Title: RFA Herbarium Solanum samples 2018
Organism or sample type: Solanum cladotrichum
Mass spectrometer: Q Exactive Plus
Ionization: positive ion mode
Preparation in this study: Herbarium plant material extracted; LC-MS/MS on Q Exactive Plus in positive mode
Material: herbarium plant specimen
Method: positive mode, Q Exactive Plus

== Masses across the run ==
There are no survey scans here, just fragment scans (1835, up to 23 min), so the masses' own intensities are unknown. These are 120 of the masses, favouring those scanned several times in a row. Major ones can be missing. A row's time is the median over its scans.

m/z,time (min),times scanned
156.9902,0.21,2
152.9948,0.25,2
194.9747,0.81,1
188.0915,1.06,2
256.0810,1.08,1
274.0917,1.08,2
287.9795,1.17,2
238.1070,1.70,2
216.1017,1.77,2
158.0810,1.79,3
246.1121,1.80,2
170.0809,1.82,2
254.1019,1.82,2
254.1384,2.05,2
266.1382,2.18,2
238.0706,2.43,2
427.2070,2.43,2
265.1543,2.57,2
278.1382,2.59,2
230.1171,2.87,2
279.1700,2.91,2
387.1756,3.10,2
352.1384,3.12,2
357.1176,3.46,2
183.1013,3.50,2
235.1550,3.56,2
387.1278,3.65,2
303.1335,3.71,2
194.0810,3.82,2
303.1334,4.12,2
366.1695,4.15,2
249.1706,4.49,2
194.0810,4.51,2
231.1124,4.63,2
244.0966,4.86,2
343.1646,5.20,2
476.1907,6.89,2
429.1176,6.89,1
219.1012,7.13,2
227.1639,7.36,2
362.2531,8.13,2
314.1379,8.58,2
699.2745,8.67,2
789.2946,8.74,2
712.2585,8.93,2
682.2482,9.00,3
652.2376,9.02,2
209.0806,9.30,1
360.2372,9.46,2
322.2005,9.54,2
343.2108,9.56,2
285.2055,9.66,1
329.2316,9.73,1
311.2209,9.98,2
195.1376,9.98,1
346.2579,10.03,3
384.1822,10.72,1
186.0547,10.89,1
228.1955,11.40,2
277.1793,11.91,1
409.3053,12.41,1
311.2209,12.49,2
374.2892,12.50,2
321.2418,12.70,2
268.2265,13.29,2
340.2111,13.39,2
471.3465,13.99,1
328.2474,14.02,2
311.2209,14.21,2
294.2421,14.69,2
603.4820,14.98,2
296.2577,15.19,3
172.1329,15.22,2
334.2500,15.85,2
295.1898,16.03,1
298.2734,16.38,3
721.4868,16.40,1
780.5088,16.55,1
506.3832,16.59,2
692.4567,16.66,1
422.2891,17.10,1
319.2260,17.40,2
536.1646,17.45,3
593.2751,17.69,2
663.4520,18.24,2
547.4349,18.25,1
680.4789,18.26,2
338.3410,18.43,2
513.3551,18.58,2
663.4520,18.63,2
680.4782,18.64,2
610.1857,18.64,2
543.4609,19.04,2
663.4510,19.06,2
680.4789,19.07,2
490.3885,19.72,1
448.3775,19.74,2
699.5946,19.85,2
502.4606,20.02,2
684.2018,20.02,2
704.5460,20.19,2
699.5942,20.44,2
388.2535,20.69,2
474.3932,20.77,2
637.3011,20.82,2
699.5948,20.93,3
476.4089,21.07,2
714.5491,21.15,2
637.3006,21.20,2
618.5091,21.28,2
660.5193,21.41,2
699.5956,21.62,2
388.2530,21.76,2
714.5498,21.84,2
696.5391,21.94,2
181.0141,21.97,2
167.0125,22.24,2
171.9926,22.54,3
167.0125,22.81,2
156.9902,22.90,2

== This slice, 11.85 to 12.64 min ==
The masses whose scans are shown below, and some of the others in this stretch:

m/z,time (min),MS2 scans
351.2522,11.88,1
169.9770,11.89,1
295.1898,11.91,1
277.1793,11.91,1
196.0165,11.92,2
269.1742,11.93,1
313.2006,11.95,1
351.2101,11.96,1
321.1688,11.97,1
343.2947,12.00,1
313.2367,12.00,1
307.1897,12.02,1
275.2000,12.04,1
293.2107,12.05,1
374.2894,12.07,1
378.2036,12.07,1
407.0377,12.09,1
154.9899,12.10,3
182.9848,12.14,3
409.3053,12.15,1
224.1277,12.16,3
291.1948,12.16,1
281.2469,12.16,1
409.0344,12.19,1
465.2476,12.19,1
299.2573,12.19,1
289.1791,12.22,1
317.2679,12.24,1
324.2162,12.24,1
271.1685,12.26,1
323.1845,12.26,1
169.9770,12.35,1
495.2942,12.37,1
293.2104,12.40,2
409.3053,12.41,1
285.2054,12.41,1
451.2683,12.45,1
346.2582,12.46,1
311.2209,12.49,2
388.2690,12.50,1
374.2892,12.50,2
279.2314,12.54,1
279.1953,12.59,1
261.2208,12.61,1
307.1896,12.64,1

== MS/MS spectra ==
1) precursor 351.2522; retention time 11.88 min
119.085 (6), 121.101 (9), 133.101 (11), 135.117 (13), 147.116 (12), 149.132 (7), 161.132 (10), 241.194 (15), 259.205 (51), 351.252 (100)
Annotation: Ion formula C21H35O4+; adduct and structure open. Confidence 1.00.
Peak formulas, by exact mass:
  119.085 = C9H11+
  121.101 = C9H13+
  133.101 = C10H13+
  135.117 = C10H15+
  147.116 = C11H15+
  149.132 = C11H17+
  161.132 = C12H17+
  241.194 = C18H25+
  259.205 = C18H27O+ (loss of C3H8O3)
  351.252 = C21H35O4+ (precursor)

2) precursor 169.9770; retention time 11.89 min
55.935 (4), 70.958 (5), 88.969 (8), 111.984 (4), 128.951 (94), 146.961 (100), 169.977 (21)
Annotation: Reads as inorganic or metal-containing ion. Confidence 0.80.

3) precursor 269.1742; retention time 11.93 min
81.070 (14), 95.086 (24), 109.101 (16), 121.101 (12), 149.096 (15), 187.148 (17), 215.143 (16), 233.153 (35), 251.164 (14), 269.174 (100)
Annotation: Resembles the [M+H-H2O]+ spectrum of FA 18:2;O3 (m/z 311.2217); the precursor differs by -C3H6. Ion formula C15H25O4+. The link is tentative.
Peak formulas, by exact mass:
  81.070 = C6H9+
  95.086 = C7H11+
  109.101 = C8H13+
  121.101 = C9H13+
  149.096 = C10H13O+
  187.148 = C14H19+
  215.143 = C15H19O+ (loss of 3 H2O)
  233.153 = C15H21O2+ (loss of 2 H2O)
  251.164 = C15H23O3+ (loss of H2O)
  269.174 = C15H25O4+ (precursor)

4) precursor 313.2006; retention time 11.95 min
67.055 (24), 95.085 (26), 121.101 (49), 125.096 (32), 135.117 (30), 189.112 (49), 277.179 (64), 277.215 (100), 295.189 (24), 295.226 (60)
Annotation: Precursor loses 2 H2O to 277.179. By mass alone: 135.117 C10H15+, 125.096 C8H13O+, 121.101 C9H13+, 95.085 C7H11+. No confident formula. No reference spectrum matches.

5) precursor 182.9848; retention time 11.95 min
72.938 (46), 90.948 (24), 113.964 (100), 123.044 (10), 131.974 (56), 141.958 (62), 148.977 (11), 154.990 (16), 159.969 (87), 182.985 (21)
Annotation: Reads as inorganic or metal-containing ion. Confidence 0.80.

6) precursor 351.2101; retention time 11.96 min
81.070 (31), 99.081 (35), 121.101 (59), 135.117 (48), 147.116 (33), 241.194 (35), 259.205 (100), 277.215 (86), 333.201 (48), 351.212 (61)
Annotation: Precursor loses H2O to 333.201. By mass alone: 147.116 C11H15+, 135.117 C10H15+, 121.101 C9H13+, 99.081 C6H11O+, 81.070 C6H9+. No confident formula. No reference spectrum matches.

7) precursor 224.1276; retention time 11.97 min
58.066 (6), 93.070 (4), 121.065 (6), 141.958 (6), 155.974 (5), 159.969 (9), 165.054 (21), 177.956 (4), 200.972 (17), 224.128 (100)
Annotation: Tentative composition C12H18NO3+.

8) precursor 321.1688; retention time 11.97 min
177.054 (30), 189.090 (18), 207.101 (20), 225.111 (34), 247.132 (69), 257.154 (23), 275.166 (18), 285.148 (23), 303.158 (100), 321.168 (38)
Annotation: Ion C18H25O5+, likely [M+H]+ of C18H24O5; structure open. Confidence 0.82.
Peak formulas, by exact mass:
  177.054 = C10H9O3+
  189.090 = C12H13O2+
  207.101 = C12H15O3+
  225.111 = C12H17O4+ (loss of C6H8O)
  247.132 = C15H19O3+ (loss of C3H6O2)
  257.154 = C17H21O2+ (loss of CH2O2 + H2O)
  285.148 = C18H21O3+ (loss of 2 H2O)
  303.158 = C18H23O4+ (loss of H2O)
  321.168 = C18H25O5+ (precursor)

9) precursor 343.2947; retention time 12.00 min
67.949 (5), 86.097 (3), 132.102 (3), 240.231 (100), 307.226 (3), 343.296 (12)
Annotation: Ion formula C19H39N2O3+; adduct and structure open. Confidence 1.00. Class: Carboxylic acids and derivatives.
Peak formulas, by exact mass:
  240.231 = C15H30NO+
  343.296 = C19H39N2O3+ (precursor)

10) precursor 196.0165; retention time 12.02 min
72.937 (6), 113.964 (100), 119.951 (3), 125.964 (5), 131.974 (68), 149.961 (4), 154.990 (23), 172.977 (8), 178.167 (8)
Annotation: Reads as inorganic or metal-containing ion. Confidence 0.80.

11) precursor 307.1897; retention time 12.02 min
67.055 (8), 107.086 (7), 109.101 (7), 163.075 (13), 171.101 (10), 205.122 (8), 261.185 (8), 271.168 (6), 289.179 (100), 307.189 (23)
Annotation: A weak lead: FA 18:5;O2, C18H26O4, [M+H]+. Confidence 0.65.
Peak formulas, by exact mass:
  67.055 = C5H7+
  107.086 = C8H11+
  109.101 = C8H13+
  163.075 = C10H11O2+
  171.101 = C9H15O3+
  205.122 = C13H17O2+
  261.185 = C17H25O2+ (loss of CH2O2)
  271.168 = C18H23O2+ (loss of 2 H2O)
  289.179 = C18H25O3+ (loss of H2O)
  307.189 = C18H27O4+ (precursor)

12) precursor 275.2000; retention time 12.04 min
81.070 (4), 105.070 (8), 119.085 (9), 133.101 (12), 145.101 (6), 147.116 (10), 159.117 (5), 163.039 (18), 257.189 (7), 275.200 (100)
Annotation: Ion formula C18H27O2+; adduct and structure open. Confidence 1.00. Class: Fatty Acyls.
Peak formulas, by exact mass:
  81.070 = C6H9+
  105.070 = C8H9+
  119.085 = C9H11+
  133.101 = C10H13+
  145.101 = C11H13+
  147.116 = C11H15+
  159.117 = C12H15+
  257.189 = C18H25O+ (loss of H2O)
  275.200 = C18H27O2+ (precursor)

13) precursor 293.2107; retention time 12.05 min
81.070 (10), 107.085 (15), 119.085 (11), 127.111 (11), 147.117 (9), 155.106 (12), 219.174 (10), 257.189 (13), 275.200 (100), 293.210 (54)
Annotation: Ion formula C18H29O3+; adduct and structure open. Confidence 1.00.
Peak formulas, by exact mass:
  81.070 = C6H9+
  107.085 = C8H11+
  119.085 = C9H11+
  127.111 = C8H15O+
  147.117 = C11H15+
  155.106 = C9H15O2+
  219.174 = C15H23O+ (loss of C3H6O2)
  257.189 = C18H25O+ (loss of 2 H2O)
  275.200 = C18H27O2+ (loss of H2O)
  293.210 = C18H29O3+ (precursor)

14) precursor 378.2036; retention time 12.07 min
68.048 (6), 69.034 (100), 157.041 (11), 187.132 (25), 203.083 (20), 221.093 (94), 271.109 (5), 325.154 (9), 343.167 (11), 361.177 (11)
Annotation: Tentative composition C18H33ClNO5+. Another ion of the same compound would help confirm this. Confidence 0.57.
Peak formulas, by exact mass:
  69.034 = C4H5O+
  157.041 = C8H10ClO+
  187.132 = C10H19O3+
  203.083 = C10H16ClO2+
  221.093 = C10H18ClO3+
  343.167 = C18H28ClO4+ (loss of H2O + NH3)
  361.177 = C18H30ClO5+ (loss of NH3)

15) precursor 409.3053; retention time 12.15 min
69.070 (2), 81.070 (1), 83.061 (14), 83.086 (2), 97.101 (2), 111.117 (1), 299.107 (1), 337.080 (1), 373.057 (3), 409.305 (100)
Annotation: Formula C23H40N2O4 ([M+H]+), rings plus double bonds: 5. No structure assigned.
Peak formulas, by exact mass:
  69.070 = C5H9+
  81.070 = C6H9+
  83.061 = C4H7N2+
  83.086 = C6H11+
  97.101 = C7H13+
  111.117 = C8H15+
  409.305 = C23H41N2O4+ (precursor)

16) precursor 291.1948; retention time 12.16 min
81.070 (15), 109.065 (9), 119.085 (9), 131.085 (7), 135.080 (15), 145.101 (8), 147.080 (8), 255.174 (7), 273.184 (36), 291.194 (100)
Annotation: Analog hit: FA 18:2;O3 | [M+H-2H2O]+ | delta -2.0157 | -H2. Ion formula C18H27O3+. The scaffold is a hypothesis.
Peak formulas, by exact mass:
  81.070 = C6H9+
  109.065 = C7H9O+
  119.085 = C9H11+
  131.085 = C10H11+
  135.080 = C9H11O+
  145.101 = C11H13+
  147.080 = C10H11O+
  255.174 = C18H23O+ (loss of 2 H2O)
  273.184 = C18H25O2+ (loss of H2O)
  291.194 = C18H27O3+ (precursor)

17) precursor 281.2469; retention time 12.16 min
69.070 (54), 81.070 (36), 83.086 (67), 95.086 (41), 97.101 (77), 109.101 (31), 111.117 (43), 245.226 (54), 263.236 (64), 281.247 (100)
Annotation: Ion formula C18H33O2+; adduct and structure open. Confidence 1.00. Class: Fatty Acyls.
Peak formulas, by exact mass:
  69.070 = C5H9+
  81.070 = C6H9+
  83.086 = C6H11+
  95.086 = C7H11+
  97.101 = C7H13+
  109.101 = C8H13+
  111.117 = C8H15+
  245.226 = C18H29+ (loss of 2 H2O)
  263.236 = C18H31O+ (loss of H2O)
  281.247 = C18H33O2+ (precursor)

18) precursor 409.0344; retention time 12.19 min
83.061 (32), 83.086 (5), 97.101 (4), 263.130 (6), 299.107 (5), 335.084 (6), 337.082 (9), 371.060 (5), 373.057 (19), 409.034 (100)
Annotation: Precursor loses HCl to 373.057. By mass alone: 97.101 C7H13+, 83.086 C6H11+, 83.061 C4H7N2+. Candidate ion formulas, none certain: C18H15Cl2N2O5+, score 0.23. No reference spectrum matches.

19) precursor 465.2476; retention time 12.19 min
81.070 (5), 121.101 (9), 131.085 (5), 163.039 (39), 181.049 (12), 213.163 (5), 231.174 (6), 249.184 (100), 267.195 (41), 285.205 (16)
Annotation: Tentative composition C25H37O8+. Confidence 0.85.
Peak formulas, by exact mass:
  81.070 = C6H9+
  121.101 = C9H13+
  131.085 = C10H11+
  163.039 = C9H7O3+
  181.049 = C9H9O4+
  213.163 = C16H21+
  231.174 = C16H23O+
  249.184 = C16H25O2+
  267.195 = C16H27O3+
  285.205 = C16H29O4+

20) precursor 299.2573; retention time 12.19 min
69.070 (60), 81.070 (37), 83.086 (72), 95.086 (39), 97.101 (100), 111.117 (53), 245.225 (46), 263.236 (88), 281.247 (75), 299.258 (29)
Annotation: Ion formula C18H35O3+; adduct and structure open. Confidence 1.00.
Peak formulas, by exact mass:
  69.070 = C5H9+
  81.070 = C6H9+
  83.086 = C6H11+
  95.086 = C7H11+
  97.101 = C7H13+
  111.117 = C8H15+
  245.225 = C18H29+ (loss of 3 H2O)
  263.236 = C18H31O+ (loss of 2 H2O)
  281.247 = C18H33O2+ (loss of H2O)
  299.258 = C18H35O3+ (precursor)

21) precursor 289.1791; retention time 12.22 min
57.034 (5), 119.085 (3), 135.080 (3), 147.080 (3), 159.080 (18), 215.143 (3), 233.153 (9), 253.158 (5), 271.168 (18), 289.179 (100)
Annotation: Ion formula C18H25O3+; adduct and structure open. Confidence 1.00.
Peak formulas, by exact mass:
  57.034 = C3H5O+
  119.085 = C9H11+
  135.080 = C9H11O+
  147.080 = C10H11O+
  159.080 = C11H11O+
  215.143 = C15H19O+ (loss of C3H6O2)
  233.153 = C15H21O2+ (loss of C3H4O)
  253.158 = C18H21O+ (loss of 2 H2O)
  271.168 = C18H23O2+ (loss of H2O)
  289.179 = C18H25O3+ (precursor)

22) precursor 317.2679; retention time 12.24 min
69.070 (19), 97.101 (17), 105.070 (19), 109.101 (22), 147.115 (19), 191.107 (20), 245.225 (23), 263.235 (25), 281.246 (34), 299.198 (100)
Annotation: Ion formula C18H37O4+; adduct and structure open.

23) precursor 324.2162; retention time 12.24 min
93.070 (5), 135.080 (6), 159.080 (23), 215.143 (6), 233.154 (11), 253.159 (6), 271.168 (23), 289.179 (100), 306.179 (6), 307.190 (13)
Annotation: Ion formula C18H30NO4+; adduct and structure open. Confidence 1.00.
Peak formulas, by exact mass:
  93.070 = C7H9+
  135.080 = C9H11O+
  159.080 = C11H11O+
  215.143 = C15H19O+
  233.154 = C15H21O2+ (loss of C3H9NO2)
  253.159 = C18H21O+
  271.168 = C18H23O2+ (loss of 2 H2O + NH3)
  289.179 = C18H25O3+ (loss of H2O + NH3)
  307.190 = C18H27O4+ (loss of NH3)

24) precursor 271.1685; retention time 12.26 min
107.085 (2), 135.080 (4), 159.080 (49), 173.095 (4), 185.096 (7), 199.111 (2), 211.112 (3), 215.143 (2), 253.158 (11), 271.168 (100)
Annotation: Ion formula C18H23O2+; adduct and structure open. Confidence 1.00.
Peak formulas, by exact mass:
  107.085 = C8H11+
  135.080 = C9H11O+
  159.080 = C11H11O+
  173.095 = C12H13O+ (loss of C6H10O)
  185.096 = C13H13O+ (loss of C5H10O)
  199.111 = C14H15O+ (loss of C4H8O)
  211.112 = C15H15O+ (loss of C3H8O)
  215.143 = C15H19O+ (loss of C3H4O)
  253.158 = C18H21O+ (loss of H2O)
  271.168 = C18H23O2+ (precursor)

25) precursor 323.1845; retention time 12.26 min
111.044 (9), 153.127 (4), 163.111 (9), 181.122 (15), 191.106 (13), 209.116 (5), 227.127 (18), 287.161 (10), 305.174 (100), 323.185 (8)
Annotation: Ion C18H27O5+, likely [M+H]+ of C18H26O5; structure open. Confidence 0.86.
Peak formulas, by exact mass:
  111.044 = C6H7O2+
  153.127 = C10H17O+
  163.111 = C11H15O+
  181.122 = C11H17O2+
  191.106 = C12H15O2+
  209.116 = C12H17O3+
  227.127 = C12H19O4+ (loss of C6H8O)
  305.174 = C18H25O4+ (loss of H2O)
  323.185 = C18H27O5+ (precursor)

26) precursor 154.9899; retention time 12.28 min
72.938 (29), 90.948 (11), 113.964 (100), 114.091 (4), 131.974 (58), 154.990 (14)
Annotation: Reads as inorganic or metal-containing ion. Confidence 0.80.

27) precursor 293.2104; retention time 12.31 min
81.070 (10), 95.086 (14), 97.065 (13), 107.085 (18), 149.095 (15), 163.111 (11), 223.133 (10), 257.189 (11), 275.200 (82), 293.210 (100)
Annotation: Ion formula C18H29O3+; adduct and structure open. Confidence 1.00. Class: Fatty Acyls.
Peak formulas, by exact mass:
  81.070 = C6H9+
  95.086 = C7H11+
  97.065 = C6H9O+
  107.085 = C8H11+
  149.095 = C10H13O+
  163.111 = C11H15O+
  223.133 = C13H19O3+ (loss of C5H10)
  257.189 = C18H25O+ (loss of 2 H2O)
  275.200 = C18H27O2+ (loss of H2O)
  293.210 = C18H29O3+ (precursor)

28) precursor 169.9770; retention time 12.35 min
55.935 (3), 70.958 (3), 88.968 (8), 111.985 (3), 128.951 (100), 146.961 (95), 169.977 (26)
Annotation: Reads as inorganic or metal-containing ion. Confidence 0.80.

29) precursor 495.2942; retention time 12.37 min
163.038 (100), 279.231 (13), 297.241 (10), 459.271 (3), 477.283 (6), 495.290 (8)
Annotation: Ion formula C27H43O8+; adduct and structure open. Confidence 0.99.
Peak formulas, by exact mass:
  163.038 = C9H7O3+
  279.231 = C18H31O2+
  297.241 = C18H33O3+
  477.283 = C27H41O7+ (loss of H2O)
  495.290 = C27H43O8+ (precursor)

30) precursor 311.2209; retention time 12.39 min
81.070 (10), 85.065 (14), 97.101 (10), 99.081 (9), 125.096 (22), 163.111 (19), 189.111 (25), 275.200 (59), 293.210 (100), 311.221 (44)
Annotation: Ion formula C18H31O4+; adduct and structure open. Confidence 1.00. Class: Fatty Acyls.
Peak formulas, by exact mass:
  81.070 = C6H9+
  85.065 = C5H9O+
  97.101 = C7H13+
  99.081 = C6H11O+
  125.096 = C8H13O+
  163.111 = C11H15O+
  189.111 = C9H17O4+
  275.200 = C18H27O2+ (loss of 2 H2O)
  293.210 = C18H29O3+ (loss of H2O)
  311.221 = C18H31O4+ (precursor)

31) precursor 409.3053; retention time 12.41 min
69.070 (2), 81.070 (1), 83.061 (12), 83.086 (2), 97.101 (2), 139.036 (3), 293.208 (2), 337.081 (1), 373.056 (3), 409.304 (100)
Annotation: Candidate ion formulas, none certain: C23H41N2O4+, score 0.91. The first would be C23H40N2O4 as [M+H]+. Under C23H41N2O4+: fragment formulas: 97.101 C7H13+, 83.086 C6H11+, 83.061 C4H7N2+, 81.070 C6H9+, 69.070 C5H9+. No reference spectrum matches.

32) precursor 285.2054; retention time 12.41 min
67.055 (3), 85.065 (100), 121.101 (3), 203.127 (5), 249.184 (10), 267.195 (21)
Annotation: Ion formula C16H29O4+; adduct and structure open. Confidence 1.00.
Peak formulas, by exact mass:
  85.065 = C5H9O+
  203.127 = C10H19O4+ (loss of C6H10)
  249.184 = C16H25O2+ (loss of 2 H2O)
  267.195 = C16H27O3+ (loss of H2O)

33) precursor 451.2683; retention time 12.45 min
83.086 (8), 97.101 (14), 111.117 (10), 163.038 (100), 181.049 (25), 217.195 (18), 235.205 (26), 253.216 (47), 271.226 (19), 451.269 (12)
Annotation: Ion C25H39O7+, likely [M+H]+ of C25H38O7; structure open. Confidence 1.00.
Peak formulas, by exact mass:
  83.086 = C6H11+
  97.101 = C7H13+
  111.117 = C8H15+
  163.038 = C9H7O3+
  181.049 = C9H9O4+
  217.195 = C16H25+
  235.205 = C16H27O+
  253.216 = C16H29O2+
  271.226 = C16H31O3+
  451.269 = C25H39O7+ (precursor)
Structure candidates for C25H38O7 [M+H]+, most likely first:
  O=C(O)CCCCCCCCC(CCCCCCO)OC(=O)C=Cc1ccc(O)c(O)c1 (in silico): 11%
  none of these: 89%

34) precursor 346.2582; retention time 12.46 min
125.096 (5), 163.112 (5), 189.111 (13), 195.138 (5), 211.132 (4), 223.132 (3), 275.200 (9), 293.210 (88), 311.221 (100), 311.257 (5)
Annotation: Tentative composition C18H36NO5+. Another ion of the same compound would help confirm this. Confidence 0.85.
Peak formulas, by exact mass:
  125.096 = C8H13O+
  163.112 = C11H15O+
  189.111 = C9H17O4+
  275.200 = C18H27O2+
  293.210 = C18H29O3+ (loss of 2 H2O + NH3)
  311.221 = C18H31O4+ (loss of H2O + NH3)

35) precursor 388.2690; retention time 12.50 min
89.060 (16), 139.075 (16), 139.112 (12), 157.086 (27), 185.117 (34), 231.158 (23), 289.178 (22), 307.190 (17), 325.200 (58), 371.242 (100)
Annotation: Tentative composition C20H38NO6+. Confidence 0.68.
Peak formulas, by exact mass:
  89.060 = C4H9O2+
  139.075 = C8H11O2+
  139.112 = C9H15O+
  157.086 = C8H13O3+
  185.117 = C10H17O3+
  231.158 = C12H23O4+
  307.190 = C18H27O4+
  325.200 = C18H29O5+
  371.242 = C20H35O6+ (loss of NH3)

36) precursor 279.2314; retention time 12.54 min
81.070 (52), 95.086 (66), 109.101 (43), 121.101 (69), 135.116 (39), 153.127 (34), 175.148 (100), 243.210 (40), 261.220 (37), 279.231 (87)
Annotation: Ion formula C18H31O2+; adduct and structure open. Confidence 1.00. Class: Fatty Acyls.
Peak formulas, by exact mass:
  81.070 = C6H9+
  95.086 = C7H11+
  109.101 = C8H13+
  121.101 = C9H13+
  135.116 = C10H15+
  153.127 = C10H17O+
  175.148 = C13H19+
  243.210 = C18H27+ (loss of 2 H2O)
  261.220 = C18H29O+ (loss of H2O)
  279.231 = C18H31O2+ (precursor)

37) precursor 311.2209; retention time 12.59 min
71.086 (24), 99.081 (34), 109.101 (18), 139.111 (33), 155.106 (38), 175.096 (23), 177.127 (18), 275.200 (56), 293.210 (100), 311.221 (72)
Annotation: Ion formula C18H31O4+; adduct and structure open. Confidence 1.00.
Peak formulas, by exact mass:
  71.086 = C5H11+
  99.081 = C6H11O+
  109.101 = C8H13+
  139.111 = C9H15O+
  155.106 = C9H15O2+
  175.096 = C8H15O4+
  177.127 = C12H17O+
  275.200 = C18H27O2+ (loss of 2 H2O)
  293.210 = C18H29O3+ (loss of H2O)
  311.221 = C18H31O4+ (precursor)

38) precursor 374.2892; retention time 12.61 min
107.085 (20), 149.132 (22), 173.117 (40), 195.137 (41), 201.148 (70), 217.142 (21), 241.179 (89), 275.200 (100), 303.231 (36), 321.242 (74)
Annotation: Ion C20H40NO5+, likely [M+NH4]+ of C20H36O5; structure open. Confidence 0.83.
Peak formulas, by exact mass:
  107.085 = C8H11+
  149.132 = C11H17+
  173.117 = C9H17O3+
  195.137 = C12H19O2+
  201.148 = C11H21O3+
  241.179 = C14H25O3+
  275.200 = C18H27O2+
  303.231 = C20H31O2+
  321.242 = C20H33O3+ (loss of 2 H2O + NH3)

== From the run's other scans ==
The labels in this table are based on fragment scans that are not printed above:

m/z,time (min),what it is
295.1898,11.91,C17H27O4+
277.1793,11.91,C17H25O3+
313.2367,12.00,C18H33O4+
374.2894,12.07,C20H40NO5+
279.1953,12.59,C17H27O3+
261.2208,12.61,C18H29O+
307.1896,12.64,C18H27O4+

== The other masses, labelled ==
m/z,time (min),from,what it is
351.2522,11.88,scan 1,C21H35O4+
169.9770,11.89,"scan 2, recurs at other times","probably an inorganic or metal-containing ion (perhaps background, or a peak's tail)"
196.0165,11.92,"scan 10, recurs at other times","probably an inorganic or metal-containing ion (perhaps background, or a peak's tail)"
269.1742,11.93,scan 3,C15H25O4+
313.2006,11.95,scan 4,unlabelled
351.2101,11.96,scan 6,unlabelled
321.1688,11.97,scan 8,probably C18H24O5 [M+H]+
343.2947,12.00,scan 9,C19H39N2O3+
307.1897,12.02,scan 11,"tentatively FA 18:5;O2, C18H26O4 [M+H]+"
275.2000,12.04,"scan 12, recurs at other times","C18H27O2+ (perhaps background, or a peak's tail)"
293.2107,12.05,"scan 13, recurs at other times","C18H29O3+ (perhaps background, or a peak's tail)"
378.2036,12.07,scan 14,tentatively C18H33ClNO5+
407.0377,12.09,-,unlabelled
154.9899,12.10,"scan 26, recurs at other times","probably an inorganic or metal-containing ion (perhaps background, or a peak's tail)"
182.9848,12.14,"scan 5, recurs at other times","probably an inorganic or metal-containing ion (perhaps background, or a peak's tail)"
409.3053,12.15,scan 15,probably C23H40N2O4 [M+H]+
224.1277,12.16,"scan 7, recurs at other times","tentatively C12H18NO3+ (perhaps background, or a peak's tail)"
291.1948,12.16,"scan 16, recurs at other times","C18H27O3+ (perhaps background, or a peak's tail)"
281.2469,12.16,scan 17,C18H33O2+
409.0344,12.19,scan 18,unlabelled
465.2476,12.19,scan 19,tentatively C25H37O8+
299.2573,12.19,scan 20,C18H35O3+
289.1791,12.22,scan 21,C18H25O3+
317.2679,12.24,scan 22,probably C18H37O4+
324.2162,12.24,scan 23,C18H30NO4+
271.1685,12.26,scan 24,C18H23O2+
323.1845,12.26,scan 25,probably C18H26O5 [M+H]+
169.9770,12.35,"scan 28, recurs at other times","probably an inorganic or metal-containing ion (perhaps background, or a peak's tail)"
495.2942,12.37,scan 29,C27H43O8+
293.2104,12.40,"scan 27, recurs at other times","C18H29O3+ (perhaps background, or a peak's tail)"
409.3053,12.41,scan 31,unlabelled
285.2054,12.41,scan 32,C16H29O4+
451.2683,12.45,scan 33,probably C25H38O7 [M+H]+
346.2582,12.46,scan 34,tentatively C18H36NO5+
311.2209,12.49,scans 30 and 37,C18H31O4+
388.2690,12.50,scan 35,tentatively C20H38NO6+
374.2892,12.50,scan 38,probably C20H36O5 [M+NH4]+
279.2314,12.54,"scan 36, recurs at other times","C18H31O2+ (perhaps background, or a peak's tail)"